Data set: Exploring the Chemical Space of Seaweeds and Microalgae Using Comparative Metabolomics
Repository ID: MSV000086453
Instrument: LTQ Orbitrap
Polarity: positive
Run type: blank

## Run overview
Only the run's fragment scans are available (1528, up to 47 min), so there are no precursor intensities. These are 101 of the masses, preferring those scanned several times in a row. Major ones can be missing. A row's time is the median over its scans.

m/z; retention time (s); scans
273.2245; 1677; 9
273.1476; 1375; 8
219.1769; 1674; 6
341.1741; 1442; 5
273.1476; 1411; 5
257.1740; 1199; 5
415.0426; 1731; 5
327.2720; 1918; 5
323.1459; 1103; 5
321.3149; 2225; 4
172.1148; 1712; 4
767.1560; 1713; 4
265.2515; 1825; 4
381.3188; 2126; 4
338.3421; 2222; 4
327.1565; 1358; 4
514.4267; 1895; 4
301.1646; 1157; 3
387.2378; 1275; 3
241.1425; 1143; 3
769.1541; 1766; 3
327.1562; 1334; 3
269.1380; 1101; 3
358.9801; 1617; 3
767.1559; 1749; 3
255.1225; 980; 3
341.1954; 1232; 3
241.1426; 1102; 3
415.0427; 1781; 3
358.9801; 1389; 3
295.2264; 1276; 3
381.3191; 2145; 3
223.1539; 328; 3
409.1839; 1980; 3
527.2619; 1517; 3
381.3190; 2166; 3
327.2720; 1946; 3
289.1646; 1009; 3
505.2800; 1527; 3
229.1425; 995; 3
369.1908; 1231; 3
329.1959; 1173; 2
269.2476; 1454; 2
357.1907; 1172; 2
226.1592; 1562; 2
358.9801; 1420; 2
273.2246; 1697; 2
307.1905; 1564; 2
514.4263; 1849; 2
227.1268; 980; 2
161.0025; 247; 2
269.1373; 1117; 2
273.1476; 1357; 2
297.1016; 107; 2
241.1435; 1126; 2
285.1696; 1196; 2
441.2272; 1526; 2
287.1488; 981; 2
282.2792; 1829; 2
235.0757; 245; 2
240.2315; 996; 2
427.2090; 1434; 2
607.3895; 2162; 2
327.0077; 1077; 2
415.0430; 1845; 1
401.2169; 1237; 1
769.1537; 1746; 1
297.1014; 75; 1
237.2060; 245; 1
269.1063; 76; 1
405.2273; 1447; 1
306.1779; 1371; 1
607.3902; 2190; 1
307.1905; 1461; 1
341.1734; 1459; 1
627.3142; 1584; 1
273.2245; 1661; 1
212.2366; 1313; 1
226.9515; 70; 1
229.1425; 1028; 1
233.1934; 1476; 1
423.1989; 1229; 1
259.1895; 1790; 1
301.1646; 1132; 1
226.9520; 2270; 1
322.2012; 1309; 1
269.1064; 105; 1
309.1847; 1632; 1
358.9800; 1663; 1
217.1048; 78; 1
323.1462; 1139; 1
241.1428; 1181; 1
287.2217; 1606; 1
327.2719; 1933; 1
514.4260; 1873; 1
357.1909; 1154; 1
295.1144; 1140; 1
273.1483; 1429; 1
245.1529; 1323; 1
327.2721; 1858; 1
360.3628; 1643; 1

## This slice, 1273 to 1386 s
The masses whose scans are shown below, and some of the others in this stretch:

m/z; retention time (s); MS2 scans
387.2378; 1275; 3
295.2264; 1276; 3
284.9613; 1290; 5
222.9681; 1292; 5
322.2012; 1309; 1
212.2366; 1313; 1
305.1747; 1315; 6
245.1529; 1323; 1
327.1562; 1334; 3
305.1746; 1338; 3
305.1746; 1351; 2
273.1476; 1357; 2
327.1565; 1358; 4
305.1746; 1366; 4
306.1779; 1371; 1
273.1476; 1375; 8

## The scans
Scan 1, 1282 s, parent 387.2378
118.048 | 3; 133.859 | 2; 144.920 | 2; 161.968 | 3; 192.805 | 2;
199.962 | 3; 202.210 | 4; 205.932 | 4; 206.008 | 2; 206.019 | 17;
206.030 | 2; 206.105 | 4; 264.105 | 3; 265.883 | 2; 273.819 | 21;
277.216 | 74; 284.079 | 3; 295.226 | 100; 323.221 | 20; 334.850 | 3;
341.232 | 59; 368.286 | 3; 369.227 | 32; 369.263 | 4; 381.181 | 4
Likely formula C20H34O7 ([M+H]+, ion C20H35O7+). Estimated probability 0.90.
Peaks: m/z 277.216 C18H29O2+ | m/z 295.226 C18H31O3+ (C2H4O4 lost) | m/z 323.221 C19H31O4+ (CH2O2 + H2O lost) | m/z 341.232 C19H33O5+ (CH2O2 lost) | m/z 369.227 C20H33O6+ (H2O lost)

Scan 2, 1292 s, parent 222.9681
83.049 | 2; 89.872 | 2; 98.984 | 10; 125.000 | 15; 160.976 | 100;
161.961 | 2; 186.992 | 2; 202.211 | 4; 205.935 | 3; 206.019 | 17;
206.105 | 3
Ion formula C4H10Cl2O4P+; adduct and structure open. Possibly formed in the source. Estimated probability 0.95.

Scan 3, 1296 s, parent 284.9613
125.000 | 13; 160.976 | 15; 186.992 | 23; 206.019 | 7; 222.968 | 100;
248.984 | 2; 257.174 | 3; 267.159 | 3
Level 2: Tris(2-chloroethyl) phosphate | C6H12Cl3O4P | [M+H]+ | O=P(OCCCl)(OCCCl)OCCCl A positional isomer or stereoisomer could give the same spectrum. (Organic acids and derivatives / Organic phosphoric acids and derivatives).
Peaks: m/z 248.984 C6H12Cl2O4P+ (HCl lost)

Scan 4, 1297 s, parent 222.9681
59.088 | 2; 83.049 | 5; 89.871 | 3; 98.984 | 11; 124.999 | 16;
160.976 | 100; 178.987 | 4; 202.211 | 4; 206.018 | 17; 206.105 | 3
Ion formula C4H10Cl2O4P+; adduct and structure open. Possibly formed in the source. Estimated probability 0.95.

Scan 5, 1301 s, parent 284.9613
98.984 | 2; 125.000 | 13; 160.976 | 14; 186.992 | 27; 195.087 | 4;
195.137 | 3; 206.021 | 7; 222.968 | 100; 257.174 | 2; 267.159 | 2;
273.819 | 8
Level 2: Tris(2-chloroethyl) phosphate | C6H12Cl3O4P | [M+H]+ | C(CCl)OP(=O)(OCCCl)OCCCl No standard was run, so an isomer is possible. (Organic acids and derivatives > Organic phosphoric acids and derivatives)

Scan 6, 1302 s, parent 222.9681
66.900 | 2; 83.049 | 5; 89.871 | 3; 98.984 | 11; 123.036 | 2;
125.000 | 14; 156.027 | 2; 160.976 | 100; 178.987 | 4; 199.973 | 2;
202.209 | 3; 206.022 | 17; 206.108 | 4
Ion formula C4H10Cl2O4P+; adduct and structure open. Possibly formed in the source. Estimated probability 0.95.

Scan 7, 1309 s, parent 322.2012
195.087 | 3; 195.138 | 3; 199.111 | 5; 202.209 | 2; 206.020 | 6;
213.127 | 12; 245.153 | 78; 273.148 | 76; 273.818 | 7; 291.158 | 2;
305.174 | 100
Ion formula C18H28NO4+; adduct and structure open. Estimated probability 0.99.
Peaks: m/z 213.127 C15H17O+ | m/z 245.153 C16H21O2+ (C2H7NO2 lost) | m/z 273.148 C17H21O3+ | m/z 305.174 C18H25O4+ (NH3 lost)

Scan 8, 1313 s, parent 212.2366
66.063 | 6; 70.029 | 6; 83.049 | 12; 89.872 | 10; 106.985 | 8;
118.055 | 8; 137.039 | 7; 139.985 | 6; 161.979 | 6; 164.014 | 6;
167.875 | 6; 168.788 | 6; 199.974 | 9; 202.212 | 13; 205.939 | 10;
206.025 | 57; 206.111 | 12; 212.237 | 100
No formula scored well. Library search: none.

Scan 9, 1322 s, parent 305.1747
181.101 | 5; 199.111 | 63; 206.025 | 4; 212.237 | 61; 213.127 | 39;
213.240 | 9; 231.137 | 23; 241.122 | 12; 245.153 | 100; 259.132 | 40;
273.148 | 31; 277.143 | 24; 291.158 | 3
Ion formula C18H25O4+; adduct and structure open. Estimated probability 0.99.
Peaks: m/z 199.111 C14H15O+ | m/z 213.127 C15H17O+ (C3H8O3 lost) | m/z 231.137 C15H19O2+ (C3H6O2 lost) | m/z 241.122 C16H17O2+ | m/z 245.153 C16H21O2+ (C2H4O2 lost) | m/z 259.132 C16H19O3+ (C2H6O lost) | m/z 273.148 C17H21O3+ (CH4O lost) | m/z 277.143 C16H21O4+ (C2H4 lost)

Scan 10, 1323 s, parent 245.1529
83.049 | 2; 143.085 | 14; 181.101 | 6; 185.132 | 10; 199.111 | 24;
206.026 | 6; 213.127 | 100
Likely formula C16H20O2 ([M+H]+, ion C16H21O2+). Estimated probability 0.73.
Peaks: m/z 143.085 C11H11+ | m/z 181.101 C14H13+ | m/z 185.132 C14H17+ (C2H4O2 lost) | m/z 199.111 C14H15O+ (C2H6O lost) | m/z 213.127 C15H17O+ (CH4O lost)

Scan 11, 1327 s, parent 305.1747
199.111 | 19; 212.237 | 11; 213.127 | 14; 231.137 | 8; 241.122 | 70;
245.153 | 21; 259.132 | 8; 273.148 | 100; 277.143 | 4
Ion formula C18H25O4+; adduct and structure open. Estimated probability 1.00.
Peaks: m/z 199.111 C14H15O+ | m/z 213.127 C15H17O+ (C3H8O3 lost) | m/z 231.137 C15H19O2+ (C3H6O2 lost) | m/z 241.122 C16H17O2+ | m/z 245.153 C16H21O2+ (C2H4O2 lost) | m/z 259.132 C16H19O3+ (C2H6O lost) | m/z 273.148 C17H21O3+ (CH4O lost)

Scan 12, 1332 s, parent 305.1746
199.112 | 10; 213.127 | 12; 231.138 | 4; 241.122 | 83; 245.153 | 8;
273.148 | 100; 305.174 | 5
Ion formula C18H25O4+; adduct and structure open. Estimated probability 1.00.
Peaks: m/z 199.112 C14H15O+ | m/z 213.127 C15H17O+ (C3H8O3 lost) | m/z 231.138 C15H19O2+ (C3H6O2 lost) | m/z 241.122 C16H17O2+ | m/z 245.153 C16H21O2+ (C2H4O2 lost) | m/z 273.148 C17H21O3+ (CH4O lost) | m/z 305.174 C18H25O4+ precursor

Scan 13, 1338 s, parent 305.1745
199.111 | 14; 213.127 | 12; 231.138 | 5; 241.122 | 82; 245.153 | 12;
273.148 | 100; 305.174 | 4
Ion formula C18H25O4+; adduct and structure open. Estimated probability 1.00.
Peaks: m/z 199.111 C14H15O+ | m/z 213.127 C15H17O+ (C3H8O3 lost) | m/z 231.138 C15H19O2+ (C3H6O2 lost) | m/z 241.122 C16H17O2+ | m/z 245.153 C16H21O2+ (C2H4O2 lost) | m/z 273.148 C17H21O3+ (CH4O lost) | m/z 305.174 C18H25O4+ precursor

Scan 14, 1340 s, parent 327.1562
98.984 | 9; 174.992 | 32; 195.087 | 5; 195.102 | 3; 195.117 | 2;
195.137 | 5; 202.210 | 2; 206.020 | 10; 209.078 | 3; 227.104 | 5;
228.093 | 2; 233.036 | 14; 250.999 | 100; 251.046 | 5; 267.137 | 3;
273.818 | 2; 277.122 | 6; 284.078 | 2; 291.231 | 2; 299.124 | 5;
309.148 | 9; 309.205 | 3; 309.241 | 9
Tentative composition C18H24NaO4+. Another ion of the same compound would help confirm this. Much of the strong signal is not assigned to this ion.

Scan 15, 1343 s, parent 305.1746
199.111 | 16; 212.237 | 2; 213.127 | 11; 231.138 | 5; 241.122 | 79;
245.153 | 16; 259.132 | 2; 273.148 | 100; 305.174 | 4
Ion formula C18H25O4+; adduct and structure open. Estimated probability 1.00.
Peaks: m/z 199.111 C14H15O+ | m/z 213.127 C15H17O+ (C3H8O3 lost) | m/z 231.138 C15H19O2+ (C3H6O2 lost) | m/z 241.122 C16H17O2+ | m/z 245.153 C16H21O2+ (C2H4O2 lost) | m/z 273.148 C17H21O3+ (CH4O lost) | m/z 305.174 C18H25O4+ precursor

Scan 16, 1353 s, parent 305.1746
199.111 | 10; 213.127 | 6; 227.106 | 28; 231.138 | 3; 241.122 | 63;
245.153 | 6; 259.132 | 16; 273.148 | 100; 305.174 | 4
Ion formula C18H25O4+; adduct and structure open. Estimated probability 1.00.
Peaks: m/z 199.111 C14H15O+ | m/z 213.127 C15H17O+ (C3H8O3 lost) | m/z 227.106 C15H15O2+ | m/z 241.122 C16H17O2+ | m/z 245.153 C16H21O2+ (C2H4O2 lost) | m/z 259.132 C16H19O3+ (C2H6O lost) | m/z 273.148 C17H21O3+ (CH4O lost) | m/z 305.174 C18H25O4+ precursor

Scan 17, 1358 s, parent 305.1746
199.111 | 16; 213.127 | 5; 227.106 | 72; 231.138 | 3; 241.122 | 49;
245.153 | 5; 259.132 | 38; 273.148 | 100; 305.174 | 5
Ion formula C18H25O4+; adduct and structure open. Estimated probability 1.00.
Peaks: m/z 199.111 C14H15O+ | m/z 213.127 C15H17O+ (C3H8O3 lost) | m/z 227.106 C15H15O2+ | m/z 241.122 C16H17O2+ | m/z 245.153 C16H21O2+ (C2H4O2 lost) | m/z 259.132 C16H19O3+ (C2H6O lost) | m/z 273.148 C17H21O3+ (CH4O lost) | m/z 305.174 C18H25O4+ precursor

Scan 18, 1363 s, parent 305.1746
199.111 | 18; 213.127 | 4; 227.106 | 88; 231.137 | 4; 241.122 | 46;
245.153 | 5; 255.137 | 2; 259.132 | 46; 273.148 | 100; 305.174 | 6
Ion formula C18H25O4+; adduct and structure open. Estimated probability 1.00.
Peaks: m/z 199.111 C14H15O+ | m/z 213.127 C15H17O+ (C3H8O3 lost) | m/z 227.106 C15H15O2+ | m/z 241.122 C16H17O2+ | m/z 245.153 C16H21O2+ (C2H4O2 lost) | m/z 259.132 C16H19O3+ (C2H6O lost) | m/z 273.148 C17H21O3+ (CH4O lost) | m/z 305.174 C18H25O4+ precursor

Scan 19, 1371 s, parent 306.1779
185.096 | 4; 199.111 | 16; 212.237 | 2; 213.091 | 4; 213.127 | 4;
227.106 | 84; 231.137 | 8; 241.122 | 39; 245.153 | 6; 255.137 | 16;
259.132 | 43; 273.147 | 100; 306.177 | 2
Ion formula C18H25O4+; adduct and structure open. What was isolated is the M+1 isotope of that ion. Estimated probability 0.91.

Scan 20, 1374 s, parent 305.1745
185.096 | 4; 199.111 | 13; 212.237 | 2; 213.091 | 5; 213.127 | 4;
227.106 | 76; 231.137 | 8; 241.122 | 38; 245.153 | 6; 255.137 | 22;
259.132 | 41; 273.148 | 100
Ion formula C18H25O4+; adduct and structure open. Estimated probability 1.00.
Peaks: m/z 185.096 C13H13O+ | m/z 199.111 C14H15O+ | m/z 213.127 C15H17O+ (C3H8O3 lost) | m/z 227.106 C15H15O2+ | m/z 231.137 C15H19O2+ (C3H6O2 lost) | m/z 241.122 C16H17O2+ | m/z 245.153 C16H21O2+ (C2H4O2 lost) | m/z 255.137 C17H19O2+ | m/z 259.132 C16H19O3+ (C2H6O lost) | m/z 273.148 C17H21O3+ (CH4O lost)

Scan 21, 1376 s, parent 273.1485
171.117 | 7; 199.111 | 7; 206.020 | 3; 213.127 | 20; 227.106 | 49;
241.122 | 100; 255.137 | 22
Tentative composition C17H21O3+. Estimated probability 0.75.
Peaks: m/z 171.117 C13H15+ | m/z 199.111 C14H15O+ (C3H6O2 lost) | m/z 213.127 C15H17O+ (C2H4O2 lost) | m/z 227.106 C15H15O2+ (C2H6O lost) | m/z 241.122 C16H17O2+ (CH4O lost) | m/z 255.137 C17H19O2+ (H2O lost)

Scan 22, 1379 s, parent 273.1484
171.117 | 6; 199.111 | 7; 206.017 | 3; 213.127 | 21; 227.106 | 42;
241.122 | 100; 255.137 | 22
Tentative composition C17H21O3+. Estimated probability 0.75.
Peaks: m/z 171.117 C13H15+ | m/z 199.111 C14H15O+ (C3H6O2 lost) | m/z 213.127 C15H17O+ (C2H4O2 lost) | m/z 227.106 C15H15O2+ (C2H6O lost) | m/z 241.122 C16H17O2+ (CH4O lost) | m/z 255.137 C17H19O2+ (H2O lost)

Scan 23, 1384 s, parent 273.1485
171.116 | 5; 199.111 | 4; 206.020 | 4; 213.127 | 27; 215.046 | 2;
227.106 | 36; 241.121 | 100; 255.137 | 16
Tentative composition C17H21O3+. Estimated probability 0.75.
Peaks: m/z 171.116 C13H15+ | m/z 199.111 C14H15O+ (C3H6O2 lost) | m/z 213.127 C15H17O+ (C2H4O2 lost) | m/z 227.106 C15H15O2+ (C2H6O lost) | m/z 241.121 C16H17O2+ (CH4O lost) | m/z 255.137 C17H19O2+ (H2O lost)

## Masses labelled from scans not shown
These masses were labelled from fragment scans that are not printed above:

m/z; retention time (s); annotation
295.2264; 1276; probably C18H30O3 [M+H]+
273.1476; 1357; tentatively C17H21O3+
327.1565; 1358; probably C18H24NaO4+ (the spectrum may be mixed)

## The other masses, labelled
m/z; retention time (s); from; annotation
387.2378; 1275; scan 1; probably C20H34O7 [M+H]+
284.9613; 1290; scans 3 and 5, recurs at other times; putatively Tris(2-chloroethyl) phosphate, C6H12Cl3O4P [M+H]+, usually a lab contaminant (perhaps background, or a peak's tail)
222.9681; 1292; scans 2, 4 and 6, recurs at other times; probably C4H10Cl2O4P+ (perhaps background, or a peak's tail)
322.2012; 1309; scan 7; C18H28NO4+
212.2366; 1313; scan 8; not assigned
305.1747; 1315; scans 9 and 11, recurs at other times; C18H25O4+ (perhaps background, or a peak's tail)
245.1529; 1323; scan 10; probably C16H20O2 [M+H]+
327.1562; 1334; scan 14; tentatively C18H24NaO4+ (the spectrum may be mixed)
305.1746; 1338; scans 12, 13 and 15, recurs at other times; C18H25O4+ (perhaps background, or a peak's tail)
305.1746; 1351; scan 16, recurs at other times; C18H25O4+ (perhaps background, or a peak's tail)
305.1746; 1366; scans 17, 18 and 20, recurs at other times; C18H25O4+ (perhaps background, or a peak's tail)
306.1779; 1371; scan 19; perhaps an isotope peak of C18H25O4+
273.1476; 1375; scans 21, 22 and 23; tentatively C17H21O3+